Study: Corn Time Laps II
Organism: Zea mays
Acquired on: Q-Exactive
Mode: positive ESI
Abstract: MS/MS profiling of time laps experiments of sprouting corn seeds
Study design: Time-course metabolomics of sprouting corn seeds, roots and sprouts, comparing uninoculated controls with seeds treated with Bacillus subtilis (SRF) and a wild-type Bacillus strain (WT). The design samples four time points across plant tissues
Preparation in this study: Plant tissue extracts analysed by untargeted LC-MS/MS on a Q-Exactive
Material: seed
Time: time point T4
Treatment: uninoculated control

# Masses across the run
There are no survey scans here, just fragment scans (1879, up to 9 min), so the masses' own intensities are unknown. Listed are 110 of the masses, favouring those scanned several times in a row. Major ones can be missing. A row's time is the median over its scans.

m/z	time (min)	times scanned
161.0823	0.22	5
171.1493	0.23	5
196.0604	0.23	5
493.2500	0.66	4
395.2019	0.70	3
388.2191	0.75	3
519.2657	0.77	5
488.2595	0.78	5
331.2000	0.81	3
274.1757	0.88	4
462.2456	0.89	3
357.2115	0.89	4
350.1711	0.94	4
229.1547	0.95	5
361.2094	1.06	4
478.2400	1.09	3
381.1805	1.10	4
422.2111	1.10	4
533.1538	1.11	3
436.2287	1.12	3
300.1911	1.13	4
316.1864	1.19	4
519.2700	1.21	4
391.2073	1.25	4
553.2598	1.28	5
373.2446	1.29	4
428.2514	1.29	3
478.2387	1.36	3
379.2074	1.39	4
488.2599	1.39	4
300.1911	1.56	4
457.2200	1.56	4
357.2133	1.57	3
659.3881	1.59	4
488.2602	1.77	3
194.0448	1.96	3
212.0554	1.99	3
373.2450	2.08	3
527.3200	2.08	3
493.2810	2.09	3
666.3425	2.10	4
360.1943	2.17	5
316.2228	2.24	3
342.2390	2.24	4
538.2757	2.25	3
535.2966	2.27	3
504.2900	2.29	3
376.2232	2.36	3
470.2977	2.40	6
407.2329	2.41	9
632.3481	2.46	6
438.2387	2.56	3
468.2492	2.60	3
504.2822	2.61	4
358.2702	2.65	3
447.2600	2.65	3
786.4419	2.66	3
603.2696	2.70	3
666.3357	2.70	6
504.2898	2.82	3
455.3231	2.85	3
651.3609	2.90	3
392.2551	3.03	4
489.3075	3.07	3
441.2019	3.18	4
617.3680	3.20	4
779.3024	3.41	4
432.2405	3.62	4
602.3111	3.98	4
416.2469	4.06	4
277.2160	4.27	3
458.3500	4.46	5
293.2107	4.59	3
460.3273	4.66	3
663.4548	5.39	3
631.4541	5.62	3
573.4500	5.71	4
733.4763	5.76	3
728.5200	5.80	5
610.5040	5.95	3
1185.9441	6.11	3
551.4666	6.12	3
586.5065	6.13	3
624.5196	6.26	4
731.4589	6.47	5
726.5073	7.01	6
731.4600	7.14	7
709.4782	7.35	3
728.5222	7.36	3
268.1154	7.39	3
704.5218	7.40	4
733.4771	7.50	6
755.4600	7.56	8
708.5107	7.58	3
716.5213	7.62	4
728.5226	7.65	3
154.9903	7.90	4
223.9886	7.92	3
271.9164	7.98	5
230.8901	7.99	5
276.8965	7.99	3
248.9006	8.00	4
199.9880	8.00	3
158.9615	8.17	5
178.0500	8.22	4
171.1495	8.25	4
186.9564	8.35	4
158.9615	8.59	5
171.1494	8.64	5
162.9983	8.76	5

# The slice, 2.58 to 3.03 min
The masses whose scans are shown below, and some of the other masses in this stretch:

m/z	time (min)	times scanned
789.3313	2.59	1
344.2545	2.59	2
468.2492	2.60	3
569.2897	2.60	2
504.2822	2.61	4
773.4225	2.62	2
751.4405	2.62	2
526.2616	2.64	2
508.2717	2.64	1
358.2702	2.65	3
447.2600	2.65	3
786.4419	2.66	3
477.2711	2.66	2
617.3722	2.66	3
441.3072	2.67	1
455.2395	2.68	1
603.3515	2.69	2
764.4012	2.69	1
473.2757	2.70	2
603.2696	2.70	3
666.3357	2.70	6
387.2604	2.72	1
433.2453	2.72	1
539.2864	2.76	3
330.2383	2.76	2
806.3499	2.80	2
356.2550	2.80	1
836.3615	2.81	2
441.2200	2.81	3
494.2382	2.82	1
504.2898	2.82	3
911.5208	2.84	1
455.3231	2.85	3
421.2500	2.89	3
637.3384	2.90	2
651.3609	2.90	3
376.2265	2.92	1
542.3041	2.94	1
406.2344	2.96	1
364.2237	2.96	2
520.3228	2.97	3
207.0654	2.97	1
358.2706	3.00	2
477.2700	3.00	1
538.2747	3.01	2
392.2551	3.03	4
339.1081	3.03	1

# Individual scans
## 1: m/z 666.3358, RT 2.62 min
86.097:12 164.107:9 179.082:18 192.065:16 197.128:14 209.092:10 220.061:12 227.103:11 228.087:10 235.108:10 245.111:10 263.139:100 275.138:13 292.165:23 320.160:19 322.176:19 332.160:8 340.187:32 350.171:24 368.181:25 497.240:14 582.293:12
Likely formula C31H47N5O11 ([M+H]+, ion C31H48N5O11+). This scan alone may not settle the call.
Peak assignments:
- m/z 86.097 C5H12N+
- m/z 164.107 C10H14NO+
- m/z 179.082 C9H11N2O2+
- m/z 192.065 C10H10NO3+
- m/z 197.128 C10H17N2O2+
- m/z 209.092 C10H13N2O3+
- m/z 227.103 C10H15N2O4+
- m/z 235.108 C12H15N2O3+
- m/z 263.139 C14H19N2O3+
- m/z 275.138 C15H19N2O3+
- m/z 292.165 C15H22N3O3+
- m/z 320.160 C16H22N3O4+
- m/z 322.176 C16H24N3O4+
- m/z 332.160 C17H22N3O4+
- m/z 340.187 C16H26N3O5+
- m/z 350.171 C17H24N3O5+
- m/z 368.181 C17H26N3O6+
- m/z 497.240 C25H37O10+

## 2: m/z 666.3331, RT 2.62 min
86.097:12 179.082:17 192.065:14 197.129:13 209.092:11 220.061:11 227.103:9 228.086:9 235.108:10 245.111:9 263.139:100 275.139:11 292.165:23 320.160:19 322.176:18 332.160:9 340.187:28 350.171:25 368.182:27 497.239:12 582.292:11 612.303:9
Ion formula probably C31H48N5O11+. This scan alone may not settle the call.
Peak assignments:
- m/z 86.097 C5H12N+
- m/z 179.082 C9H11N2O2+
- m/z 192.065 C10H10NO3+
- m/z 197.129 C10H17N2O2+
- m/z 209.092 C10H13N2O3+
- m/z 227.103 C10H15N2O4+
- m/z 228.086 C10H14NO5+
- m/z 235.108 C12H15N2O3+
- m/z 245.111 C5H17N4O7+
- m/z 263.139 C14H19N2O3+
- m/z 275.139 C15H19N2O3+
- m/z 292.165 C15H22N3O3+
- m/z 320.160 C16H22N3O4+
- m/z 322.176 C16H24N3O4+
- m/z 332.160 C17H22N3O4+
- m/z 340.187 C16H26N3O5+
- m/z 350.171 C17H24N3O5+
- m/z 368.182 C17H26N3O6+
- m/z 497.239 C25H37O10+
- m/z 612.303 C31H42N5O8+ loss of 3 H2O

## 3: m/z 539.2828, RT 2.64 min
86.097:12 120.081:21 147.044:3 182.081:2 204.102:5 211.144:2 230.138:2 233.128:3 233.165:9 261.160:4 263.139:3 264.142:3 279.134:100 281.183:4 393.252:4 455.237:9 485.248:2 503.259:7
Ion formula probably C26H40N3O9+. The selected precursor is its M+1 isotope peak.

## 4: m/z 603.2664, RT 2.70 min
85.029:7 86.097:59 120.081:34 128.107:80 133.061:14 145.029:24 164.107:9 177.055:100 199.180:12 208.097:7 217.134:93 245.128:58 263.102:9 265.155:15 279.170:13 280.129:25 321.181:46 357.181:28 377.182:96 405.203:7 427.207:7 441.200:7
By mass alone: 120.081 C8H10N+, 86.097 C5H12N+, 85.029 C4H5O2+. Often a marker: 120.081 (phenylalanine immonium), 86.097 (leucine or isoleucine immonium); isomers are possible.

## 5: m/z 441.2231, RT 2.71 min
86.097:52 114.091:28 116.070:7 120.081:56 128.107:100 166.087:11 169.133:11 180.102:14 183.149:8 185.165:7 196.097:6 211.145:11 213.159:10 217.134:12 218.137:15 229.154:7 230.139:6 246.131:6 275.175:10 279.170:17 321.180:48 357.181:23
Likely formula C21H32N2O8 ([M+H]+, ion C21H33N2O8+).
Peak assignments:
- m/z 86.097 C5H12N+
- m/z 114.091 C6H12NO+
- m/z 116.070 C5H10NO2+
- m/z 120.081 C8H10N+
- m/z 128.107 C7H14NO+
- m/z 166.087 C9H12NO2+
- m/z 169.133 C9H17N2O+
- m/z 180.102 C10H14NO2+
- m/z 183.149 C10H19N2O+
- m/z 185.165 C10H21N2O+
- m/z 196.097 C10H14NO3+
- m/z 211.145 C11H19N2O2+
- m/z 213.159 C11H21N2O2+
- m/z 217.134 C13H17N2O+
- m/z 229.154 C11H21N2O3+
- m/z 230.139 C11H20NO4+
- m/z 275.175 C16H23N2O2+
- m/z 279.170 C15H23N2O3+
- m/z 321.180 C17H25N2O4+
- m/z 357.181 C20H25N2O4+
Chance of each structure for C21H32N2O8 [M+H]+:
- 0.11 CC(C)CC(NC1OC(CO)C(O)C(O)C1O)C(=O)NC(Cc1ccccc1)C(=O)O (in silico)
- 0.89 not listed

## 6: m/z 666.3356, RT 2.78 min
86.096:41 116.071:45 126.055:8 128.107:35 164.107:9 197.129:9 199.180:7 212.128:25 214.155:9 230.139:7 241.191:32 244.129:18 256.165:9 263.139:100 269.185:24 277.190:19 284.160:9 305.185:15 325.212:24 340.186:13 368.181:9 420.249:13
Likely formula C31H47N5O11 ([M+H]+, ion C31H48N5O11+).
Peak assignments:
- m/z 86.096 C5H12N+
- m/z 116.071 C5H10NO2+
- m/z 126.055 C6H8NO2+
- m/z 128.107 C7H14NO+
- m/z 164.107 C10H14NO+
- m/z 197.129 C10H17N2O2+
- m/z 199.180 C11H23N2O+
- m/z 212.128 C11H18NO3+
- m/z 214.155 C10H20N3O2+
- m/z 241.191 C13H25N2O2+
- m/z 244.129 C10H18N3O4+
- m/z 256.165 C12H22N3O3+
- m/z 263.139 C14H19N2O3+
- m/z 269.185 C14H25N2O3+
- m/z 277.190 C16H25N2O2+
- m/z 284.160 C13H22N3O4+
- m/z 325.212 C17H29N2O4+
- m/z 340.186 C16H26N3O5+
- m/z 368.181 C17H26N3O6+
- m/z 420.249 C22H34N3O5+

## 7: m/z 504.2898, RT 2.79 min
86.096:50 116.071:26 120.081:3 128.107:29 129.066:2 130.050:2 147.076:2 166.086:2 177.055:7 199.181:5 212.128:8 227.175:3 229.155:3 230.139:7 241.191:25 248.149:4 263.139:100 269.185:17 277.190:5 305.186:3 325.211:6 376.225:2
Likely formula C23H41N3O9 ([M+H]+, ion C23H42N3O9+).
Peak assignments:
- m/z 86.096 C5H12N+
- m/z 116.071 C5H10NO2+
- m/z 128.107 C7H14NO+
- m/z 177.055 C10H9O3+
- m/z 199.181 C11H23N2O+
- m/z 212.128 C11H18NO3+
- m/z 230.139 C11H20NO4+
- m/z 241.191 C13H25N2O2+
- m/z 263.139 C14H19N2O3+
- m/z 269.185 C14H25N2O3+
- m/z 277.190 C16H25N2O2+
- m/z 325.211 C17H29N2O4+

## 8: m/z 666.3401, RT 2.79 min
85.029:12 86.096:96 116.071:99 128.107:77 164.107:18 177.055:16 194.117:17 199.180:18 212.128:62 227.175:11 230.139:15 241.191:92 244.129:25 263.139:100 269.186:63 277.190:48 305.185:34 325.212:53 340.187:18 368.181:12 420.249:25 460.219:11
By mass alone: 116.071 C5H10NO2+, 86.096 C5H12N+, 85.029 C4H5O2+. Often a marker: 86.096 (leucine or isoleucine immonium); isomers are possible.

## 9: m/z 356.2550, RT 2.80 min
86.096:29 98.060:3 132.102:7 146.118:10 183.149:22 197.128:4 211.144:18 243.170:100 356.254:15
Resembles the [M+H]+ spectrum of diprotin A (CCC(C)C(N)C(=O)N1CCCC1C(=O)NC(C(=O)O)C(C)CC, m/z 342.2387); the precursor differs by +CH2. That gives C18H33N3O4 ([M+H]+). The link is tentative.
Peak assignments:
- m/z 86.096 C5H12N+
- m/z 98.060 C5H8NO+
- m/z 132.102 C6H14NO2+
- m/z 146.118 C7H16NO2+
- m/z 183.149 C10H19N2O+
- m/z 211.144 C11H19N2O2+
- m/z 243.170 C12H23N2O3+
- m/z 356.254 C18H34N3O4+ precursor

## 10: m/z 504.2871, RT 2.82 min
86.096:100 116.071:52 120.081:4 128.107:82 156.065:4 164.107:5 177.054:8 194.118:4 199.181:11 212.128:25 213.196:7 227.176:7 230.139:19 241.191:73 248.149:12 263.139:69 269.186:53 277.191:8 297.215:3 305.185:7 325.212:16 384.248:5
Likely formula C23H41N3O9 ([M+H]+, ion C23H42N3O9+).
Peak assignments:
- m/z 86.096 C5H12N+
- m/z 116.071 C5H10NO2+
- m/z 128.107 C7H14NO+
- m/z 156.065 C7H10NO3+
- m/z 164.107 C10H14NO+
- m/z 177.054 C10H9O3+
- m/z 199.181 C11H23N2O+
- m/z 212.128 C11H18NO3+
- m/z 213.196 C12H25N2O+
- m/z 227.176 C12H23N2O2+
- m/z 230.139 C11H20NO4+
- m/z 241.191 C13H25N2O2+
- m/z 248.149 C11H22NO5+
- m/z 263.139 C14H19N2O3+
- m/z 269.186 C14H25N2O3+
- m/z 277.191 C16H25N2O2+
- m/z 325.212 C17H29N2O4+
- m/z 384.248 C19H34N3O5+

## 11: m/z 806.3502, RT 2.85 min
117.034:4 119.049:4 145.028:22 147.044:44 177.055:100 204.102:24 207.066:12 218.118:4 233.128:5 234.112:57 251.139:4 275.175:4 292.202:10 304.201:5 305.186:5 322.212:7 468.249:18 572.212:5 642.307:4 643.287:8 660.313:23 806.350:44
Likely formula C42H51N3O13 ([M+H]+, ion C42H52N3O13+). This scan alone may not settle the call.
Peak assignments:
- m/z 119.049 C8H7O+
- m/z 145.028 C9H5O2+
- m/z 147.044 C9H7O2+
- m/z 177.055 C10H9O3+
- m/z 204.102 C12H14NO2+
- m/z 207.066 C11H11O4+
- m/z 233.128 C13H17N2O2+
- m/z 234.112 C13H16NO3+
- m/z 292.202 C16H26N3O2+
- m/z 304.201 C17H26N3O2+
- m/z 305.186 C17H25N2O3+
- m/z 322.212 C17H28N3O3+
- m/z 468.249 C26H34N3O5+
- m/z 806.350 C42H52N3O13+ precursor

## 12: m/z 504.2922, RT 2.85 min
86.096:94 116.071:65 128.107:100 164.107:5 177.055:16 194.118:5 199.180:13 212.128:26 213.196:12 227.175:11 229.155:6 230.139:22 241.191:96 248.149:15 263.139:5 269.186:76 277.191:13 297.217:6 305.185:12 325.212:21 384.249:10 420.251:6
Likely formula C23H41N3O9 ([M+H]+, ion C23H42N3O9+).
Peak assignments:
- m/z 86.096 C5H12N+
- m/z 116.071 C5H10NO2+
- m/z 128.107 C7H14NO+
- m/z 164.107 C10H14NO+
- m/z 177.055 C10H9O3+
- m/z 194.118 C11H16NO2+
- m/z 199.180 C11H23N2O+
- m/z 212.128 C11H18NO3+
- m/z 213.196 C12H25N2O+
- m/z 227.175 C12H23N2O2+
- m/z 229.155 C11H21N2O3+
- m/z 230.139 C11H20NO4+
- m/z 241.191 C13H25N2O2+
- m/z 248.149 C11H22NO5+
- m/z 263.139 C14H19N2O3+
- m/z 269.186 C14H25N2O3+
- m/z 277.191 C16H25N2O2+
- m/z 297.217 C16H29N2O3+
- m/z 325.212 C17H29N2O4+
- m/z 384.249 C19H34N3O5+
- m/z 420.251 C22H34N3O5+

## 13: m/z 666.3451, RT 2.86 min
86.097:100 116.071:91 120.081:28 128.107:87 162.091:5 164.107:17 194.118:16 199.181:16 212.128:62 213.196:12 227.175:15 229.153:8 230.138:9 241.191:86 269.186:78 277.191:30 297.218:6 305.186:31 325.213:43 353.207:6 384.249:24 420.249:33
By mass alone: 120.081 C8H10N+, 116.071 C5H10NO2+, 86.097 C5H12N+. Often a marker: 120.081 (phenylalanine immonium), 86.097 (leucine or isoleucine immonium); isomers are possible.

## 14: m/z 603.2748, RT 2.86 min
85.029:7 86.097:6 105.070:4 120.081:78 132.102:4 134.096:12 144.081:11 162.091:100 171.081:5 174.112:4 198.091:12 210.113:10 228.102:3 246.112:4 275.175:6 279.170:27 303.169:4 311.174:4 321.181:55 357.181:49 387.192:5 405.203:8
Ion formula probably C27H43N2O13+.
Peak assignments:
- m/z 85.029 C4H5O2+
- m/z 86.097 C5H12N+
- m/z 105.070 C8H9+
- m/z 120.081 C8H10N+
- m/z 132.102 C6H14NO2+
- m/z 134.096 C9H12N+
- m/z 144.081 C10H10N+
- m/z 162.091 C10H12NO+
- m/z 171.081 C12H11O+
- m/z 174.112 C8H16NO3+
- m/z 198.091 C13H12NO+
- m/z 210.113 C11H16NO3+
- m/z 275.175 C16H23N2O2+
- m/z 279.170 C15H23N2O3+
- m/z 303.169 C17H23N2O3+
- m/z 311.174 C19H23N2O2+
- m/z 321.181 C17H25N2O4+
- m/z 405.203 C21H29N2O6+

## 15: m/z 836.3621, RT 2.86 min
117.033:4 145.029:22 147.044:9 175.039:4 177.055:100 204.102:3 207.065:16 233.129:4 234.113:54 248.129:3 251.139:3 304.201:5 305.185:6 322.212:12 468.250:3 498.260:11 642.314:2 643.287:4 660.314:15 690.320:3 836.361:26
Likely formula C43H53N3O14 ([M+H]+, ion C43H54N3O14+).
Peak assignments:
- m/z 145.029 C9H5O2+
- m/z 147.044 C9H7O2+
- m/z 177.055 C10H9O3+
- m/z 207.065 C11H11O4+
- m/z 233.129 C13H17N2O2+
- m/z 234.113 C13H16NO3+
- m/z 304.201 C17H26N3O2+
- m/z 305.185 C17H25N2O3+
- m/z 322.212 C17H28N3O3+
- m/z 498.260 C27H36N3O6+
- m/z 836.361 C43H54N3O14+ precursor

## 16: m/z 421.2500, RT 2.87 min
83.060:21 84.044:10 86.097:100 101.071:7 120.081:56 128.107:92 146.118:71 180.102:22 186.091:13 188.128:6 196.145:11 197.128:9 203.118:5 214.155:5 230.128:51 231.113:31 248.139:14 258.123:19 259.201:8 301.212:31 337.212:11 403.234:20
By mass alone: 120.081 C8H10N+, 101.071 C4H9N2O+, 86.097 C5H12N+, 84.044 C4H6NO+, 83.060 C4H7N2+. Often a marker: 120.081 (phenylalanine immonium), 86.097 (leucine or isoleucine immonium); isomers are possible.

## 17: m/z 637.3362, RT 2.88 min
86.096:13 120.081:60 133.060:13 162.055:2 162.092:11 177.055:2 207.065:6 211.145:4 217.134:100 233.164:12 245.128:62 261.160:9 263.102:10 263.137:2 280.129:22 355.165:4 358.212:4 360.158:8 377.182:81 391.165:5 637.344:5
By mass alone: 120.081 C8H10N+, 86.096 C5H12N+. Often a marker: 120.081 (phenylalanine immonium); isomers are possible.

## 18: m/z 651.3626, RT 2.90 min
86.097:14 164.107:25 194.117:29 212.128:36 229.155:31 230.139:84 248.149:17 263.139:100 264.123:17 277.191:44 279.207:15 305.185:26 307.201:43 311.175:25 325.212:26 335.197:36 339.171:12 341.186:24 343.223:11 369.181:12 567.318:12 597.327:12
Likely formula C32H50N4O10 ([M+H]+, ion C32H51N4O10+). This scan alone may not settle the call.
Peak assignments:
- m/z 86.097 C5H12N+
- m/z 164.107 C10H14NO+
- m/z 194.117 C11H16NO2+
- m/z 212.128 C11H18NO3+
- m/z 229.155 C11H21N2O3+
- m/z 230.139 C11H20NO4+
- m/z 248.149 C11H22NO5+
- m/z 263.139 C14H19N2O3+
- m/z 264.123 C14H18NO4+
- m/z 277.191 C16H25N2O2+
- m/z 279.207 C16H27N2O2+
- m/z 305.185 C17H25N2O3+
- m/z 307.201 C17H27N2O3+
- m/z 311.175 C19H23N2O2+
- m/z 325.212 C17H29N2O4+
- m/z 335.197 C18H27N2O4+
- m/z 339.171 C20H23N2O3+
- m/z 341.186 C20H25N2O3+
- m/z 343.223 C17H31N2O5+
- m/z 369.181 C21H25N2O4+
- m/z 597.327 C32H45N4O7+ loss of 3 H2O

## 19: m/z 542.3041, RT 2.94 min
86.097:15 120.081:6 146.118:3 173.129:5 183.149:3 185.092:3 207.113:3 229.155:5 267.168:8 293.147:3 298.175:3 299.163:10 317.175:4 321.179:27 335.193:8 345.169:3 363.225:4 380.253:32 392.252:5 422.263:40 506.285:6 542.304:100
The ion is C24H45N3NaO9+.
Peak assignments:
- m/z 86.097 C5H12N+
- m/z 120.081 C8H10N+
- m/z 146.118 C7H16NO2+
- m/z 173.129 C8H17N2O2+
- m/z 183.149 C10H19N2O+
- m/z 185.092 C8H13N2O3+
- m/z 207.113 C11H15N2O2+
- m/z 267.168 C12H24N2NaO3+
- m/z 293.147 C13H22N2NaO4+
- m/z 321.179 C15H26N2NaO4+
- m/z 335.193 C16H28N2NaO4+
- m/z 363.225 C18H32N2NaO4+
- m/z 380.253 C18H35N3NaO4+
- m/z 542.304 C24H45N3NaO9+ precursor

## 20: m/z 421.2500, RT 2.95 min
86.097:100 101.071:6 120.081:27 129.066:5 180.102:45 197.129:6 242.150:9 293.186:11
By mass alone: 129.066 C5H9N2O2+, 120.081 C8H10N+, 101.071 C4H9N2O+, 86.097 C5H12N+. Often a marker: 120.081 (phenylalanine immonium), 86.097 (leucine or isoleucine immonium); isomers are possible.

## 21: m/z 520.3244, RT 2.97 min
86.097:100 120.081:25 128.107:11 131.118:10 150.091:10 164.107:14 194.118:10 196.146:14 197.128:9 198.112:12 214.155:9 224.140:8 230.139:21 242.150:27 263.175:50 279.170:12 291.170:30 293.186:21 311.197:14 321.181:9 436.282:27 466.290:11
Ion formula probably C24H46N3O9+. Another ion of the same compound would help confirm this.
Peak assignments:
- m/z 86.097 C5H12N+
- m/z 120.081 C8H10N+
- m/z 128.107 C7H14NO+
- m/z 131.118 C6H15N2O+
- m/z 150.091 C9H12NO+
- m/z 164.107 C10H14NO+
- m/z 194.118 C11H16NO2+
- m/z 197.128 C10H17N2O2+
- m/z 198.112 C10H16NO3+
- m/z 214.155 C10H20N3O2+
- m/z 224.140 C11H18N3O2+
- m/z 230.139 C11H20NO4+
- m/z 242.150 C11H20N3O3+
- m/z 263.175 C15H23N2O2+
- m/z 279.170 C15H23N2O3+
- m/z 311.197 C16H27N2O4+
- m/z 436.282 C23H38N3O5+
- m/z 466.290 C24H40N3O6+ loss of 3 H2O

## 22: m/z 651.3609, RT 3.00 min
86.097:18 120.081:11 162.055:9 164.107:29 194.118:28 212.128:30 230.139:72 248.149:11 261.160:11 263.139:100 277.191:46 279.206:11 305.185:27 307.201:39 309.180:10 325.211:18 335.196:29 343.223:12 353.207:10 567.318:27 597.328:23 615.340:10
Likely formula C32H50N4O10 ([M+H]+, ion C32H51N4O10+). This scan alone may not settle the call.
Peak assignments:
- m/z 86.097 C5H12N+
- m/z 120.081 C8H10N+
- m/z 162.055 C9H8NO2+
- m/z 164.107 C10H14NO+
- m/z 194.118 C11H16NO2+
- m/z 212.128 C11H18NO3+
- m/z 230.139 C11H20NO4+
- m/z 248.149 C11H22NO5+
- m/z 261.160 C15H21N2O2+
- m/z 263.139 C14H19N2O3+
- m/z 277.191 C16H25N2O2+
- m/z 279.206 C16H27N2O2+
- m/z 305.185 C17H25N2O3+
- m/z 307.201 C17H27N2O3+
- m/z 309.180 C16H25N2O4+
- m/z 325.211 C17H29N2O4+
- m/z 335.196 C18H27N2O4+
- m/z 343.223 C17H31N2O5+
- m/z 353.207 C18H29N2O5+
- m/z 597.328 C32H45N4O7+ loss of 3 H2O
- m/z 615.340 C32H47N4O8+ loss of 2 H2O

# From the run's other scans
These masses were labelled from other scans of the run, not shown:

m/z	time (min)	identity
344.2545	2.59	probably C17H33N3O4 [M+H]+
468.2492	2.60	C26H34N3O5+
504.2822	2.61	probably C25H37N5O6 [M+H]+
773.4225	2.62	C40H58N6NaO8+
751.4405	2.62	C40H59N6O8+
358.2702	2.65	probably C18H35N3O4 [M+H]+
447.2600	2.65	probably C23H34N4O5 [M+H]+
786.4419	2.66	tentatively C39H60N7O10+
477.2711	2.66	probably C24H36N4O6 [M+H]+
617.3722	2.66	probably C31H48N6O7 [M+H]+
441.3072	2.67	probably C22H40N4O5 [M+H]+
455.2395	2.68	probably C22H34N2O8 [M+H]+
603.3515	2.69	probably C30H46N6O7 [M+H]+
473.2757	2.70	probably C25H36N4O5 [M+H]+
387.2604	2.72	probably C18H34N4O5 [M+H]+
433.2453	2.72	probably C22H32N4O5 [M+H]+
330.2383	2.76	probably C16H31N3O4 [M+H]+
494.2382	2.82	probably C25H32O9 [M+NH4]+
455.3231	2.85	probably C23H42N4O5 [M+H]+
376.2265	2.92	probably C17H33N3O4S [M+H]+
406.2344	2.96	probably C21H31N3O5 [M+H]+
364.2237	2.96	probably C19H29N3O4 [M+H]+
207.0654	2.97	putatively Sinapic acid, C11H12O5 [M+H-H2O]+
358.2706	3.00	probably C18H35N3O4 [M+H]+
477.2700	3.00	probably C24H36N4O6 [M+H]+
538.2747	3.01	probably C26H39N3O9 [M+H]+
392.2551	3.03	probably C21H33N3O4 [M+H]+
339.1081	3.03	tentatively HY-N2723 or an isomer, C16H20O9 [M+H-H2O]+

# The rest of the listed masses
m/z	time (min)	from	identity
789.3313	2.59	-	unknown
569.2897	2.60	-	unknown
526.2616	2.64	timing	probably [M+Na]+ of the molecule that gives 504.2822 (C25H37N5O6)
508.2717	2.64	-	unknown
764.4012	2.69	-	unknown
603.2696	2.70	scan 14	tentatively C27H43N2O13+
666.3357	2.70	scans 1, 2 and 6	probably C31H47N5O11 [M+H]+
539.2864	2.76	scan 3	perhaps an isotope peak of C26H40N3O9+
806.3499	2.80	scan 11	probably C42H51N3O13 [M+H]+
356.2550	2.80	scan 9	probably C18H33N3O4 [M+H]+
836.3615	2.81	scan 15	probably C43H53N3O14 [M+H]+
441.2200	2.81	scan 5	probably C21H32N2O8 [M+H]+
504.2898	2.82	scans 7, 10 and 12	probably C23H41N3O9 [M+H]+
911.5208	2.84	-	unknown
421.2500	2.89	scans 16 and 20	unknown
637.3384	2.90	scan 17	unknown
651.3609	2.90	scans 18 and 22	probably C32H50N4O10 [M+H]+
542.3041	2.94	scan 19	C24H45N3NaO9+
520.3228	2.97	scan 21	tentatively C24H46N3O9+

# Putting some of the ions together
- At 2.61 min, 2 masses probably come from one molecule, C25H37N5O6: 504.2822 [M+H]+ and 526.2616 [M+Na]+.